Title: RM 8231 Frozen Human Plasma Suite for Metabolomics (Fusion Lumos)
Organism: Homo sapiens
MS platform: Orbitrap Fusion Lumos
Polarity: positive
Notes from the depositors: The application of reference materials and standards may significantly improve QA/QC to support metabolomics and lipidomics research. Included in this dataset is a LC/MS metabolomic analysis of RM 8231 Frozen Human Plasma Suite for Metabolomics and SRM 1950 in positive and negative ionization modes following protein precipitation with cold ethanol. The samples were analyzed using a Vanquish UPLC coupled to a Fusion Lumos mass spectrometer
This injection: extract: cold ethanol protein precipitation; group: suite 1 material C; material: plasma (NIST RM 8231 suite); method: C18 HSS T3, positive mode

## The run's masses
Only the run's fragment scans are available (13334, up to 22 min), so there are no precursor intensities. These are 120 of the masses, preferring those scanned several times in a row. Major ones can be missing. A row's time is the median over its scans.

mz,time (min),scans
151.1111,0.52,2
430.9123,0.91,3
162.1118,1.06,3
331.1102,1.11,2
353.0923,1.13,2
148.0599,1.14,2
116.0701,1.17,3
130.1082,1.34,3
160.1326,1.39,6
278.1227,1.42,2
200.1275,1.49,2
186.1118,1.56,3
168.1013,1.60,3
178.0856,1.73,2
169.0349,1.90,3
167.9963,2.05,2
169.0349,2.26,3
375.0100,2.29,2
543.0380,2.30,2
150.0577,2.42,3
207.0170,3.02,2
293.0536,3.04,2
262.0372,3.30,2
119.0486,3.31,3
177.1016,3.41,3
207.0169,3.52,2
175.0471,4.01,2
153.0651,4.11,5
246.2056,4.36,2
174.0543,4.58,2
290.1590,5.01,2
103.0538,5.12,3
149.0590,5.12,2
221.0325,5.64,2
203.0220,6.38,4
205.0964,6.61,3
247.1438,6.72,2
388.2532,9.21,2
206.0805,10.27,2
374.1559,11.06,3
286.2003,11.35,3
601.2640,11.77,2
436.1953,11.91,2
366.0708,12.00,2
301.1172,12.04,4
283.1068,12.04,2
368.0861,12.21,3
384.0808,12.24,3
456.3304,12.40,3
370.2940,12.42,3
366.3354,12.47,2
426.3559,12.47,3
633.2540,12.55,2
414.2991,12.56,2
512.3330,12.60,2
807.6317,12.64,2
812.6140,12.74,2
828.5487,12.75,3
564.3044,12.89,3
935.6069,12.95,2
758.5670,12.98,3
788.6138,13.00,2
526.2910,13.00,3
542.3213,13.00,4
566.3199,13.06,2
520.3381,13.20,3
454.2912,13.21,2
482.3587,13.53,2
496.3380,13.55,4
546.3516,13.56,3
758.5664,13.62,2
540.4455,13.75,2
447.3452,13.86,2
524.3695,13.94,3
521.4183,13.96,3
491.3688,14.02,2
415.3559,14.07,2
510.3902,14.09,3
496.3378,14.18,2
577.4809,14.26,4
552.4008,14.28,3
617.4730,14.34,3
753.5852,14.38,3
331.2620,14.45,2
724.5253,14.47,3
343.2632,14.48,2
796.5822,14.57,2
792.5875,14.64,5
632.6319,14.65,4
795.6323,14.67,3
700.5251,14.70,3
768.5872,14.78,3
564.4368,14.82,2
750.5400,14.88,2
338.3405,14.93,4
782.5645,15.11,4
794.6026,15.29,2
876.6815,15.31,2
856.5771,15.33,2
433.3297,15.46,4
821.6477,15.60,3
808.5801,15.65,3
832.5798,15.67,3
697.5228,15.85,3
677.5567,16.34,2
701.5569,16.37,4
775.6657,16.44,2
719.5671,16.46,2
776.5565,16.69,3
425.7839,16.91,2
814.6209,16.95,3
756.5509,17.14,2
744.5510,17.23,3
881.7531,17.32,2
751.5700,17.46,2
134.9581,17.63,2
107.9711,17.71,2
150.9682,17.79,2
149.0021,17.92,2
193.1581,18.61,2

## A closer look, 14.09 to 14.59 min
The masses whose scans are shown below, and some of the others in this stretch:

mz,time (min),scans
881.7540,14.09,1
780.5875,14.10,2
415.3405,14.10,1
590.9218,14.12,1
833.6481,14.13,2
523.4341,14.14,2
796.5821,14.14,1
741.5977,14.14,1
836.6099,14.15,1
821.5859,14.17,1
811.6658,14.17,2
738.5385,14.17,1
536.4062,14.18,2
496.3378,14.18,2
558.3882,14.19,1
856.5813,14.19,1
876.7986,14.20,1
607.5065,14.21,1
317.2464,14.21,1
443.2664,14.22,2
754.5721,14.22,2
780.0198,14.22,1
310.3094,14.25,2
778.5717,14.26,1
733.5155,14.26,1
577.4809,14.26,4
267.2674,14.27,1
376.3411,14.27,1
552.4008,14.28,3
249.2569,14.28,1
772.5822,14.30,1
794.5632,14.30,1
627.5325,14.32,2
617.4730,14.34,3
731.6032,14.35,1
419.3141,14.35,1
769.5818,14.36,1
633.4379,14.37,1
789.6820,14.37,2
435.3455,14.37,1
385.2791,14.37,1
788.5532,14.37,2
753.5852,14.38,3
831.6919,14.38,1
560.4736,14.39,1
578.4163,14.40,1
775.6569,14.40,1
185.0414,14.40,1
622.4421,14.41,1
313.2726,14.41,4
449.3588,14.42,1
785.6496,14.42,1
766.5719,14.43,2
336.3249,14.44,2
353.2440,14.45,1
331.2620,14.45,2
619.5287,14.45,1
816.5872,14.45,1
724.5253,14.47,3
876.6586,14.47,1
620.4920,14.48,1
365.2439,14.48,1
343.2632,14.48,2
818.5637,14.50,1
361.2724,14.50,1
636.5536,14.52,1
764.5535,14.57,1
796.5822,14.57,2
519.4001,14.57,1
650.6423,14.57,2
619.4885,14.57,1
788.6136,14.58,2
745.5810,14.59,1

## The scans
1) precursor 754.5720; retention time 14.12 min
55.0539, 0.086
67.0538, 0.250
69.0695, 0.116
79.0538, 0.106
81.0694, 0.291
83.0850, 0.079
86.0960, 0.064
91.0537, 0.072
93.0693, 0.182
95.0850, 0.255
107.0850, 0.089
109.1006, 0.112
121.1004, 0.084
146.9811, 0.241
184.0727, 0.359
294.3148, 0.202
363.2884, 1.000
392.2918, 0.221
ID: Composition C43H81NO7P+; not identified further. (p = 1.00). Class: Glycerophospholipids.
Fragment ions: 55.0539 C4H7+; 67.0538 C5H7+; 69.0695 C5H9+; 79.0538 C6H7+; 81.0694 C6H9+; 83.0850 C6H11+; 86.0960 C5H12N+; 91.0537 C7H7+; 93.0693 C7H9+; 95.0850 C7H11+; 107.0850 C8H11+; 109.1006 C8H13+; 121.1004 C9H13+; 184.0727 C5H15NO4P+; 363.2884 C26H37N+•; 392.2918 C27H38NO+

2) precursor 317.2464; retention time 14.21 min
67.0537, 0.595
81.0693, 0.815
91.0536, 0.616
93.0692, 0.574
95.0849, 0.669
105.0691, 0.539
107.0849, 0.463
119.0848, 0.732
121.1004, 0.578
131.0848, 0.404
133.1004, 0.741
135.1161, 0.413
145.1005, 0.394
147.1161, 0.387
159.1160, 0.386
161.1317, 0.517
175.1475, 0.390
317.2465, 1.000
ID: Composition C21H33O2+; not identified further. (p = 1.00).
Fragment ions: 67.0537 C5H7+; 81.0693 C6H9+; 91.0536 C7H7+; 93.0692 C7H9+; 95.0849 C7H11+; 105.0691 C8H9+; 107.0849 C8H11+; 119.0848 C9H11+ loss of C12H22O2; 121.1004 C9H13+ loss of C12H20O2; 131.0848 C10H11+ loss of C11H22O2; 133.1004 C10H13+ loss of C11H20O2; 135.1161 C10H15+ loss of C11H18O2; 145.1005 C11H13+ loss of C10H20O2; 147.1161 C11H15+ loss of C10H18O2; 159.1160 C12H15+ loss of C9H18O2; 161.1317 C12H17+ loss of C9H16O2; 175.1475 C13H19+ loss of C8H14O2; 317.2465 C21H33O2+ precursor

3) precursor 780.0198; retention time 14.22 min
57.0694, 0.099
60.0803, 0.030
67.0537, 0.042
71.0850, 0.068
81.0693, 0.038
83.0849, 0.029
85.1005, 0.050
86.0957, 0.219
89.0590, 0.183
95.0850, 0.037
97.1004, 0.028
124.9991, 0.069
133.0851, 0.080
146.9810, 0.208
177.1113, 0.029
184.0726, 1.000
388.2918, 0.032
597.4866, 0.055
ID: By mass alone: 133.0851 C6H13O3+, 89.0590 C4H9O2+, 86.0957 C5H12N+, 71.0850 C5H11+, 57.0694 C4H9+. Commonly read as 89.0590 (polyethylene glycol unit), though other structures fit.

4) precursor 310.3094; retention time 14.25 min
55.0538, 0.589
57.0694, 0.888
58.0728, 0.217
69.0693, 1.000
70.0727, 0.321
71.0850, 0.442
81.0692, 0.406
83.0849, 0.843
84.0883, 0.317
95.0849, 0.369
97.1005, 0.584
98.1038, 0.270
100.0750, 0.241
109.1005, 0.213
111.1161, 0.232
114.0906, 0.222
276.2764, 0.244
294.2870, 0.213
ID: Tentatively the lipid FA 20:1 amide (C20H39NO, [M+H]+). (p = 0.55).
Fragment ions: 55.0538 C4H7+; 57.0694 C4H9+; 69.0693 C5H9+; 71.0850 C5H11+; 81.0692 C6H9+; 83.0849 C6H11+; 95.0849 C7H11+; 97.1005 C7H13+; 100.0750 C5H10NO+; 109.1005 C8H13+; 111.1161 C8H15+ loss of C12H25NO; 114.0906 C6H12NO+ loss of C14H28

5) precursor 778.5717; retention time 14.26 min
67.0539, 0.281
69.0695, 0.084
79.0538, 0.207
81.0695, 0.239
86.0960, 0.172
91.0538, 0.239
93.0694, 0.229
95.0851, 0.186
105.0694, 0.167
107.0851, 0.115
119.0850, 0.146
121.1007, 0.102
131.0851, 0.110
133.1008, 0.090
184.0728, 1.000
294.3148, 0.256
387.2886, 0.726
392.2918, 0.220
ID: Ion C45H81NO7P+, likely [M+H]+ of C45H80NO7P; structure open. (p = 0.97).
Fragment ions: 67.0539 C5H7+; 69.0695 C5H9+; 79.0538 C6H7+; 81.0695 C6H9+; 86.0960 C5H12N+; 91.0538 C7H7+; 93.0694 C7H9+; 95.0851 C7H11+; 105.0694 C8H9+; 107.0851 C8H11+; 119.0850 C9H11+; 121.1007 C9H13+; 131.0851 C10H11+; 133.1008 C10H13+; 184.0728 C5H15NO4P+; 387.2886 C28H37N+•; 392.2918 C27H38NO+

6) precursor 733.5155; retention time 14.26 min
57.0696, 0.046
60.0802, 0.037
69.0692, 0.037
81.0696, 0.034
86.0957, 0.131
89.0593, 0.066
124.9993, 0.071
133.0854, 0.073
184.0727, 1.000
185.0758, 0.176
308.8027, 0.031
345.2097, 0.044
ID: By mass alone: 133.0854 C6H13O3+, 89.0593 C4H9O2+, 86.0957 C5H12N+.

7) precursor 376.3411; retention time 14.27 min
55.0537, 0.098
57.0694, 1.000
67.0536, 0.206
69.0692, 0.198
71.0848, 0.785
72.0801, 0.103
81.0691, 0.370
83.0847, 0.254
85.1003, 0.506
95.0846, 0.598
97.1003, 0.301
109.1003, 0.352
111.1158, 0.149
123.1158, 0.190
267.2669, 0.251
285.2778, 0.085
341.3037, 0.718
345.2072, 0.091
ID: Composition C21H46NO4+; not identified further. (p = 1.00).
Fragment ions: 55.0537 C4H7+; 57.0694 C4H9+; 67.0536 C5H7+; 69.0692 C5H9+; 71.0848 C5H11+; 81.0691 C6H9+; 83.0847 C6H11+; 85.1003 C6H13+; 95.0846 C7H11+; 97.1003 C7H13+; 109.1003 C8H13+; 111.1158 C8H15+; 123.1158 C9H15+; 267.2669 C18H35O+; 285.2778 C18H37O2+ loss of C3H9NO2; 341.3037 C21H41O3+ loss of H2O + NH3

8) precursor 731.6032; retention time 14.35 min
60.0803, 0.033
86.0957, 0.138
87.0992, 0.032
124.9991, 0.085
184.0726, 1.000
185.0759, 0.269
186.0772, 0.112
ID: Level 3: SM 36:1;O2 | C41H83N2O6P | [M+H]+.
Fragment ions: 86.0957 C5H12N+; 124.9991 C2H6O4P+; 184.0726 C5H15NO4P+

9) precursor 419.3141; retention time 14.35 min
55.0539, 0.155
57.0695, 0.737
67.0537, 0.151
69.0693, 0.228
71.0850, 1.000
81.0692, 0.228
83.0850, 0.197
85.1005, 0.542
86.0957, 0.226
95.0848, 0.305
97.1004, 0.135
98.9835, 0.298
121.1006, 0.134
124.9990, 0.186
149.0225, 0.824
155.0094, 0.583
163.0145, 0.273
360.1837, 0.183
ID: By mass alone: 121.1006 C9H13+, 97.1004 C7H13+, 95.0848 C7H11+, 86.0957 C5H12N+, 85.1005 C6H13+, 83.0850 C6H11+, 81.0692 C6H9+, 71.0850 C5H11+, 69.0693 C5H9+, 67.0537 C5H7+, 57.0695 C4H9+, 55.0539 C4H7+. Commonly read as 86.0957 (leucine or isoleucine immonium), though other structures fit.

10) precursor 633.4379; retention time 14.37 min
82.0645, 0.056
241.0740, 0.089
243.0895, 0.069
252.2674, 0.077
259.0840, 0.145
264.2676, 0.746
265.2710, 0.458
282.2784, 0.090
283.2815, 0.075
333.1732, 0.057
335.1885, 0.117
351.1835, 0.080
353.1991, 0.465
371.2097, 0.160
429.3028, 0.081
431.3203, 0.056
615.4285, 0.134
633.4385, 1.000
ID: By mass alone: 82.0645 C5H8N+.

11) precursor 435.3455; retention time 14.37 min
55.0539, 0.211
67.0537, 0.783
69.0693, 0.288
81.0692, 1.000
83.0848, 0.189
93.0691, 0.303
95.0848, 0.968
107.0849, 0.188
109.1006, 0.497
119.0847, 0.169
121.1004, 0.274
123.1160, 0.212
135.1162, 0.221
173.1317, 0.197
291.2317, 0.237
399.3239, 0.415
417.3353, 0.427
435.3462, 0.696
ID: Composition C27H47O4+; not identified further. (p = 0.97).
Fragment ions: 55.0539 C4H7+; 67.0537 C5H7+; 69.0693 C5H9+; 81.0692 C6H9+; 83.0848 C6H11+; 93.0691 C7H9+; 95.0848 C7H11+; 107.0849 C8H11+; 109.1006 C8H13+; 119.0847 C9H11+; 121.1004 C9H13+; 123.1160 C9H15+; 135.1162 C10H15+; 173.1317 C13H17+; 399.3239 C27H43O2+ loss of 2 H2O; 435.3462 C27H47O4+ precursor

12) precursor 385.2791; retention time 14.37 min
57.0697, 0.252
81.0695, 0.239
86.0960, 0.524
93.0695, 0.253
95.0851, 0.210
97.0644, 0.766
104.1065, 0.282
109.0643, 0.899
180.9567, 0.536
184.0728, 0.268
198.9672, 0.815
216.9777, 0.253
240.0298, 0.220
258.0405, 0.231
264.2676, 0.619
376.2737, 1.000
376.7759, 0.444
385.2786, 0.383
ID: By mass alone: 109.0643 C7H9O+, 104.1065 C5H14NO+, 97.0644 C6H9O+, 95.0851 C7H11+, 93.0695 C7H9+, 86.0960 C5H12N+, 81.0695 C6H9+, 57.0697 C4H9+. Commonly read as 104.1065 (choline), though other structures fit.

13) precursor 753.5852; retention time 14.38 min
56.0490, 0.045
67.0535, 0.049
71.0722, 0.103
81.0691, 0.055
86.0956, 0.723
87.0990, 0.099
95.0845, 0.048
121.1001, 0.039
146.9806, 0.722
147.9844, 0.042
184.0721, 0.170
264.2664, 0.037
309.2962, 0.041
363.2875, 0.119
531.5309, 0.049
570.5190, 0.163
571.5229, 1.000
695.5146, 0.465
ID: Appears at about the same time as scan 8, and together they fit one molecule, C41H83N2O6P, as [M+H]+ there and [M+Na]+ here. So this ion is probably C41H83N2NaO6P+.
Fragment ions: 56.0490 C3H6N+; 67.0535 C5H7+; 81.0691 C6H9+; 86.0956 C5H12N+; 95.0845 C7H11+; 146.9806 C2H5NaO4P+

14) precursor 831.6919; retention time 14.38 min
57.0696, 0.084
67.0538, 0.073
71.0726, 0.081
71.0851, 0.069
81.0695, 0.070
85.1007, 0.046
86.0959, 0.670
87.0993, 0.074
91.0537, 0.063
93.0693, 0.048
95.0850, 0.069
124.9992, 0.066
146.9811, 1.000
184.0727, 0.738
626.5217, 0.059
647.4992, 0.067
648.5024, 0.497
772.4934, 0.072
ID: Best ion formula, uncertain: C47H96N2O7P+. Another ion of the same compound would help confirm this. (p = 0.53).
Fragment ions: 57.0696 C4H9+; 67.0538 C5H7+; 71.0851 C5H11+; 81.0695 C6H9+; 85.1007 C6H13+; 86.0959 C5H12N+; 91.0537 C7H7+; 93.0693 C7H9+; 95.0850 C7H11+; 124.9992 C2H6O4P+; 184.0727 C5H15NO4P+; 626.5217 C37H73NO4P+

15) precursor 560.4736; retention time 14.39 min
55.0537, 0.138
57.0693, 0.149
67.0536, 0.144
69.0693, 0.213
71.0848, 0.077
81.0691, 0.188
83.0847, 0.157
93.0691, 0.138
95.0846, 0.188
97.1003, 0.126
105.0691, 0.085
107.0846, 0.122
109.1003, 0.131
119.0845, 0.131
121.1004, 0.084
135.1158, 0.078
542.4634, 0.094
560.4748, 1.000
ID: Best ion formula, uncertain: C36H63O4+. What was isolated is the M+1 isotope of that ion. (p = 0.67)

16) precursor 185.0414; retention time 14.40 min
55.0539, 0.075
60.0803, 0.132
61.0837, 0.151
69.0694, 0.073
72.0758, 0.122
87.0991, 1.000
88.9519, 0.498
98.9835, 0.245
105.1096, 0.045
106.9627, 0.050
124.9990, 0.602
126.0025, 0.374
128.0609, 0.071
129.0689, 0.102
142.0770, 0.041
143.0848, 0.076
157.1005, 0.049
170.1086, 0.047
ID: Best ion formula, uncertain: C6H10NaO5+. The call may need more than this one scan. Some main peaks are unassigned, so the spectrum may be mixed.

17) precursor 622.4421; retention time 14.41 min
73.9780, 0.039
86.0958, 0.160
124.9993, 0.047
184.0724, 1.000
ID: Composition C32H65NO8P+; not identified further. (p = 1.00).
Fragment ions: 86.0958 C5H12N+; 124.9993 C2H6O4P+; 184.0724 C5H15NO4P+

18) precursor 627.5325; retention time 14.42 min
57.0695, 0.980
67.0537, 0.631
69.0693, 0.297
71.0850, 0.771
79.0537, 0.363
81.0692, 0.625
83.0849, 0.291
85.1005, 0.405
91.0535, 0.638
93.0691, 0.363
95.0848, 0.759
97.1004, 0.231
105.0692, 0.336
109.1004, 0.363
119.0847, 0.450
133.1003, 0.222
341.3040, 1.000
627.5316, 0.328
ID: Best ion formula, uncertain: C41H71O4+. (p = 0.51).
Fragment ions: 57.0695 C4H9+; 67.0537 C5H7+; 69.0693 C5H9+; 71.0850 C5H11+; 79.0537 C6H7+; 81.0692 C6H9+; 83.0849 C6H11+; 85.1005 C6H13+; 91.0535 C7H7+; 93.0691 C7H9+; 95.0848 C7H11+; 97.1004 C7H13+; 105.0692 C8H9+; 109.1004 C8H13+; 119.0847 C9H11+; 133.1003 C10H13+; 627.5316 C41H71O4+ precursor

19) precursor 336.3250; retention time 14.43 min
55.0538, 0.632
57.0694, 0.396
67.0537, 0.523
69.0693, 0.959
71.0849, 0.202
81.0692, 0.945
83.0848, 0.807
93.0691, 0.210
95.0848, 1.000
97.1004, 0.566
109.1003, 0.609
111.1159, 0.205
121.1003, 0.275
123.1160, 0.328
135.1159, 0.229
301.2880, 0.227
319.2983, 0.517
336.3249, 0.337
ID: Tentatively the lipid FA 22:2 amide (C22H41NO, [M+H]+). (p = 0.61).
Fragment ions: 55.0538 C4H7+; 57.0694 C4H9+; 67.0537 C5H7+; 69.0693 C5H9+; 71.0849 C5H11+; 81.0692 C6H9+; 83.0848 C6H11+; 93.0691 C7H9+; 95.0848 C7H11+; 97.1004 C7H13+; 109.1003 C8H13+; 111.1159 C8H15+; 121.1003 C9H13+; 123.1160 C9H15+; 135.1159 C10H15+; 319.2983 C22H39O+ loss of NH3; 336.3249 C22H42NO+ precursor

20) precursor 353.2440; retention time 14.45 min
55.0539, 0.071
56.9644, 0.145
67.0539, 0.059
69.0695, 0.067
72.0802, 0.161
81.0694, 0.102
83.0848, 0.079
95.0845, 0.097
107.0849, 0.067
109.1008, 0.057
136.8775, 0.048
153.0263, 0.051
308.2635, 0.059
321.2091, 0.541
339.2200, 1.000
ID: Composition C22H34NaO2+; not identified further. Another ion of the same compound would help confirm this. Some main peaks are unassigned, so the spectrum may be mixed.

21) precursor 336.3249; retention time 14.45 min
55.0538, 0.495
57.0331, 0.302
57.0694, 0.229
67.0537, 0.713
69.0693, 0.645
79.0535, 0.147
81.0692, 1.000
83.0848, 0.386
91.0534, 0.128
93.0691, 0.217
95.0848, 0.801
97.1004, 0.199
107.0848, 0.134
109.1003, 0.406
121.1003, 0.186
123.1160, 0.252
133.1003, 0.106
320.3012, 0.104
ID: Composition C22H42NO+; not identified further. (p = 0.99).
Fragment ions: 55.0538 C4H7+; 57.0331 C3H5O+; 57.0694 C4H9+; 67.0537 C5H7+; 69.0693 C5H9+; 79.0535 C6H7+; 81.0692 C6H9+; 83.0848 C6H11+; 91.0534 C7H7+; 93.0691 C7H9+; 95.0848 C7H11+; 97.1004 C7H13+; 107.0848 C8H11+; 109.1003 C8H13+; 121.1003 C9H13+; 123.1160 C9H15+; 133.1003 C10H13+

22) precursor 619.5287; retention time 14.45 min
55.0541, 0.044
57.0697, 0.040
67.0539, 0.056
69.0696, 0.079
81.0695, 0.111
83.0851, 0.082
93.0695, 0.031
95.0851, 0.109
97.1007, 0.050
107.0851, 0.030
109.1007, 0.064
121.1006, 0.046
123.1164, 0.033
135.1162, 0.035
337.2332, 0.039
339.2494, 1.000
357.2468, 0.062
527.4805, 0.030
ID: By mass alone: 109.1007 C8H13+, 97.1007 C7H13+, 95.0851 C7H11+, 83.0851 C6H11+, 81.0695 C6H9+, 69.0696 C5H9+, 67.0539 C5H7+.

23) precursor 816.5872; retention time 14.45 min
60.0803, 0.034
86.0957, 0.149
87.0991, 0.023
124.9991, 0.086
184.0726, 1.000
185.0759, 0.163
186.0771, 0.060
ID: Best ion formula, uncertain: C46H84NNaO7P+. (p = 0.57).
Fragment ions: 86.0957 C5H12N+

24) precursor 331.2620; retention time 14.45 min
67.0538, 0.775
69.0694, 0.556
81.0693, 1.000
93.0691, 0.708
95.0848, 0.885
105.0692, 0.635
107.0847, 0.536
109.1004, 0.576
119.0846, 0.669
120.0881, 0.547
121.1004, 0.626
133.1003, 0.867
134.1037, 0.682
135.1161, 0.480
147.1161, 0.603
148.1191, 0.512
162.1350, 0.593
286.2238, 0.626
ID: Ion C22H35O2+, likely [M+H]+ of C22H34O2; structure open. (p = 0.86).
Fragment ions: 67.0538 C5H7+; 69.0694 C5H9+; 81.0693 C6H9+; 93.0691 C7H9+; 95.0848 C7H11+; 105.0692 C8H9+; 107.0847 C8H11+; 109.1004 C8H13+; 119.0846 C9H11+; 121.1004 C9H13+; 133.1003 C10H13+ loss of C12H22O2; 135.1161 C10H15+ loss of C12H20O2; 147.1161 C11H15+ loss of C11H20O2

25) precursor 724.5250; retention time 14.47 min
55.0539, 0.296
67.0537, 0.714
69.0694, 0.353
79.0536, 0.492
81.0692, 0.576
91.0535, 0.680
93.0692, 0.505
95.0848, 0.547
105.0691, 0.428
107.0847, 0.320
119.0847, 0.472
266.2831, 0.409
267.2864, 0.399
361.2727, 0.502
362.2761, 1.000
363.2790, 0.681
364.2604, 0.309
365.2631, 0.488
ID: Composition C41H75NO7P+; not identified further. (p = 0.99).
Fragment ions: 55.0539 C4H7+; 67.0537 C5H7+; 69.0694 C5H9+; 79.0536 C6H7+; 81.0692 C6H9+; 91.0535 C7H7+; 93.0692 C7H9+; 95.0848 C7H11+; 105.0691 C8H9+; 107.0847 C8H11+; 119.0847 C9H11+; 266.2831 C18H36N+; 364.2604 C25H34NO+

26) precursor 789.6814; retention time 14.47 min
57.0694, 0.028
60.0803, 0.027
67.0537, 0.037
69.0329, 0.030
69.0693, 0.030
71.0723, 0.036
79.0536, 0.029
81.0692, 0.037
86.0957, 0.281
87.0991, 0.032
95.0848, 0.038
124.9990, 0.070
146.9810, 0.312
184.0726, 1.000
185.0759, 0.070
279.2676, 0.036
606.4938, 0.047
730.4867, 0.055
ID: Tentatively the lipid SM 40:0;O2 (C45H93N2O6P, [M+H]+). (p = 0.51).
Fragment ions: 86.0957 C5H12N+; 124.9990 C2H6O4P+; 184.0726 C5H15NO4P+

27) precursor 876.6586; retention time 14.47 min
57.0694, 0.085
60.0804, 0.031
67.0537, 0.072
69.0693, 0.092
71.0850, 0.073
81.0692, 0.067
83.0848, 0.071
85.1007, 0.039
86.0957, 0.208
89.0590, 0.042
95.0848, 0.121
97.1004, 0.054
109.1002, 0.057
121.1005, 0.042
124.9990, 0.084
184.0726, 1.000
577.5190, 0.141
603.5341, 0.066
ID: By mass alone: 109.1002 C8H13+, 97.1004 C7H13+, 95.0848 C7H11+, 86.0957 C5H12N+, 83.0848 C6H11+, 81.0692 C6H9+, 71.0850 C5H11+, 69.0693 C5H9+, 67.0537 C5H7+, 57.0694 C4H9+.

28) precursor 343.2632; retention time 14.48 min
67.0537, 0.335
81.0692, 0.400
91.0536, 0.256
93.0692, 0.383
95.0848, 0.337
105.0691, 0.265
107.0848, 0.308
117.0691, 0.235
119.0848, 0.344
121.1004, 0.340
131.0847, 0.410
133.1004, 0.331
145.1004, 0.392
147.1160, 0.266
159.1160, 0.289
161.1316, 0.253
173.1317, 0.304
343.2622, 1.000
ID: Composition C23H35O2+; not identified further. (p = 1.00).
Fragment ions: 67.0537 C5H7+; 81.0692 C6H9+; 91.0536 C7H7+; 93.0692 C7H9+; 95.0848 C7H11+; 105.0691 C8H9+; 107.0848 C8H11+; 117.0691 C9H9+; 119.0848 C9H11+; 121.1004 C9H13+; 131.0847 C10H11+; 133.1004 C10H13+; 145.1004 C11H13+ loss of C12H22O2; 147.1160 C11H15+ loss of C12H20O2; 159.1160 C12H15+ loss of C11H20O2; 161.1316 C12H17+ loss of C11H18O2; 173.1317 C13H17+ loss of C10H18O2; 343.2622 C23H35O2+ precursor

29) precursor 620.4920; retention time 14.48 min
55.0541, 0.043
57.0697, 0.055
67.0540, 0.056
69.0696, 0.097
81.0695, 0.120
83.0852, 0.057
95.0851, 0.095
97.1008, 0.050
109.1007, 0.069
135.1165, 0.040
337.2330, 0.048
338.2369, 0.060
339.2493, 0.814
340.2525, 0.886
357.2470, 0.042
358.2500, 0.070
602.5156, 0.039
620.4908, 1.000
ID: Best ion formula, uncertain: C36H68NaO6+. What was isolated is the M+1 isotope of that ion. (p = 0.77)

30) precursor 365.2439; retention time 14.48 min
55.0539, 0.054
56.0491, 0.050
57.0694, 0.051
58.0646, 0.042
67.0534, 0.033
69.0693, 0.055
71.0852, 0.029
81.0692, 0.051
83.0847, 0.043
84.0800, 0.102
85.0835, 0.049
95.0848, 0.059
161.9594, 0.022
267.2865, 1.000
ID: By mass alone: 95.0848 C7H11+, 84.0800 C5H10N+, 81.0692 C6H9+, 69.0693 C5H9+, 57.0694 C4H9+, 55.0539 C4H7+.

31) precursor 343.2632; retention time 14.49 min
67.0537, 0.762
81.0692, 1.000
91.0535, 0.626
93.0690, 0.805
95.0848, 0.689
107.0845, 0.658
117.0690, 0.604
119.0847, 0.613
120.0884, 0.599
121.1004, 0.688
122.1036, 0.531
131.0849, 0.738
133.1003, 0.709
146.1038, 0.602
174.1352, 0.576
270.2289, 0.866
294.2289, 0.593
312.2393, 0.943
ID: Best ion formula, uncertain: C23H35O2+. (p = 0.70).
Fragment ions: 67.0537 C5H7+; 81.0692 C6H9+; 91.0535 C7H7+; 93.0690 C7H9+; 95.0848 C7H11+; 107.0845 C8H11+; 117.0690 C9H9+; 119.0847 C9H11+; 121.1004 C9H13+; 131.0849 C10H11+; 133.1003 C10H13+

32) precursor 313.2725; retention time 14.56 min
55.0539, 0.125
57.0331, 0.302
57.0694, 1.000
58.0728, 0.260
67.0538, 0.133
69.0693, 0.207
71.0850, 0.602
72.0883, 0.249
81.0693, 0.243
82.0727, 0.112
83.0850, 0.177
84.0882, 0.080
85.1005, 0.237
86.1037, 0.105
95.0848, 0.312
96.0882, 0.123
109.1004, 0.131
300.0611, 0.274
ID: Tentatively the lipid MG 16:0 (C19H38O4, [M+H-H2O]+). (p = 0.50).
Fragment ions: 55.0539 C4H7+; 57.0331 C3H5O+; 57.0694 C4H9+; 67.0538 C5H7+; 69.0693 C5H9+; 71.0850 C5H11+; 81.0693 C6H9+; 83.0850 C6H11+; 85.1005 C6H13+; 95.0848 C7H11+; 109.1004 C8H13+

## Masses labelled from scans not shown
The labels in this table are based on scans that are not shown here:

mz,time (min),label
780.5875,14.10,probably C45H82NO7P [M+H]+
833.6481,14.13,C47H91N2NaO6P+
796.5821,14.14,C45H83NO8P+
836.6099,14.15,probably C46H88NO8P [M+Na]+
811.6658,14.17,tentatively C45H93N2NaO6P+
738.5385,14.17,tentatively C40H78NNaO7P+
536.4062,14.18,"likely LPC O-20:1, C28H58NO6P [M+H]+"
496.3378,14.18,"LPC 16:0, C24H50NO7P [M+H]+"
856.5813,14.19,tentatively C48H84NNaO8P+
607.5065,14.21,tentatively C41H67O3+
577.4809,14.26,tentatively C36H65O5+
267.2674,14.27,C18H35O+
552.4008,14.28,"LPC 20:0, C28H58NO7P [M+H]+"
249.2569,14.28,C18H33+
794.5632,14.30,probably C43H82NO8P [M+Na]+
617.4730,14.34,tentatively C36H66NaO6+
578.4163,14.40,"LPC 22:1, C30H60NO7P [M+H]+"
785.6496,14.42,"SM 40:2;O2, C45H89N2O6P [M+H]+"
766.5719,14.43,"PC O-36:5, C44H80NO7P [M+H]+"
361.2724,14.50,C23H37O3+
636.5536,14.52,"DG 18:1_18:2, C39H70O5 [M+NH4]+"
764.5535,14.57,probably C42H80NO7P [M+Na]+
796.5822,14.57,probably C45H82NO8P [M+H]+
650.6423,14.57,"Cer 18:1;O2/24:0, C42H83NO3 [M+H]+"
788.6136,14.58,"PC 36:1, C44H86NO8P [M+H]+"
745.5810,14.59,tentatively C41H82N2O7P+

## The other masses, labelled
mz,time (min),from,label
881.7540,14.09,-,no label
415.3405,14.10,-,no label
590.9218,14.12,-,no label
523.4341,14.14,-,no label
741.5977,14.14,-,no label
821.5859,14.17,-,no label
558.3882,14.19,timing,probably [M+Na]+ of the molecule that gives 536.4062 (likely LPC O-20:1)
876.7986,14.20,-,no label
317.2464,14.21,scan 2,C21H33O2+
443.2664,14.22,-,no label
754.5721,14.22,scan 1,C43H81NO7P+
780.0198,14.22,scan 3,no label
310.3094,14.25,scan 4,"tentatively FA 20:1 amide, C20H39NO [M+H]+"
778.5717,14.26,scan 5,probably C45H80NO7P [M+H]+
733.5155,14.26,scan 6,no label
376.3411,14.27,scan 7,C21H46NO4+
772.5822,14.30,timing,probably [M+H]+ of the molecule that gives 794.5632 (C43H82NO8P)
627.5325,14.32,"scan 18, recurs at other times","tentatively C41H71O4+ (perhaps background, or a peak's tail)"
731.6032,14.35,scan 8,"SM 36:1;O2, C41H83N2O6P [M+H]+"
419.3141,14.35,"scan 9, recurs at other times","no label (perhaps background, or a peak's tail)"
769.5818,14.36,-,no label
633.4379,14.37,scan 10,no label
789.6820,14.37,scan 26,"tentatively SM 40:0;O2, C45H93N2O6P [M+H]+"
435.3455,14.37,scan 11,C27H47O4+
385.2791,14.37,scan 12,no label
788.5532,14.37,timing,probably [M+Na]+ of the molecule that gives 766.5719 (PC O-36:5)
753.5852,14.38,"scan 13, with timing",probably [M+Na]+ of the molecule that gives 731.6032 (SM 36:1;O2)
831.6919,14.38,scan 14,tentatively C47H96N2O7P+
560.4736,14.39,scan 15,perhaps an isotope peak of C36H63O4+
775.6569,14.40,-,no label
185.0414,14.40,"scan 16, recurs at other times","tentatively C6H10NaO5+ (the spectrum may be mixed) (perhaps background, or a peak's tail)"
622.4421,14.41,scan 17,C32H65NO8P+
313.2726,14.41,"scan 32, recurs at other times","tentatively MG 16:0, C19H38O4 [M+H-H2O]+ (perhaps background, or a peak's tail)"
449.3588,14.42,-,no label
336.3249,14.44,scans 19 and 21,"tentatively FA 22:2 amide, C22H41NO [M+H]+, usually a lab contaminant"
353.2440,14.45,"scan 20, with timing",probably [M+Na]+ of the molecule that gives 331.2620 (C22H34O2)
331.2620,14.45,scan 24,probably C22H34O2 [M+H]+
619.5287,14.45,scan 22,no label
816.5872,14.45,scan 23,tentatively C46H84NNaO7P+
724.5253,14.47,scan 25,C41H75NO7P+
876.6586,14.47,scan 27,no label
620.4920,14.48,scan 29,perhaps an isotope peak of C36H68NaO6+
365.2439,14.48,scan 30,no label
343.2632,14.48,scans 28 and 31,C23H35O2+
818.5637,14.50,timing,probably [M+Na]+ of the molecule that gives 796.5822 (C45H82NO8P)
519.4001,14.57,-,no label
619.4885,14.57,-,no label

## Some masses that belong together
- At 14.18 min, 2 masses probably come from one molecule, likely LPC O-20:1 (C28H58NO6P): 536.4062 [M+H]+ and 558.3882 [M+Na]+.
- At 14.30 min, 2 masses probably come from one molecule, C43H82NO8P: 794.5632 [M+Na]+ and 772.5822 [M+H]+.
- At 14.35 min, 2 masses probably come from one molecule, SM 36:1;O2 (C41H83N2O6P): 731.6032 [M+H]+ and 753.5852 [M+Na]+.
- At 14.43 min, 2 masses probably come from one molecule, PC O-36:5 (C44H80NO7P): 766.5719 [M+H]+ and 788.5532 [M+Na]+.
- At 14.45 min, 2 masses probably come from one molecule, C22H34O2: 331.2620 [M+H]+ and 353.2440 [M+Na]+.
- At 14.57 min, 2 masses probably come from one molecule, C45H82NO8P: 796.5822 [M+H]+ and 818.5637 [M+Na]+.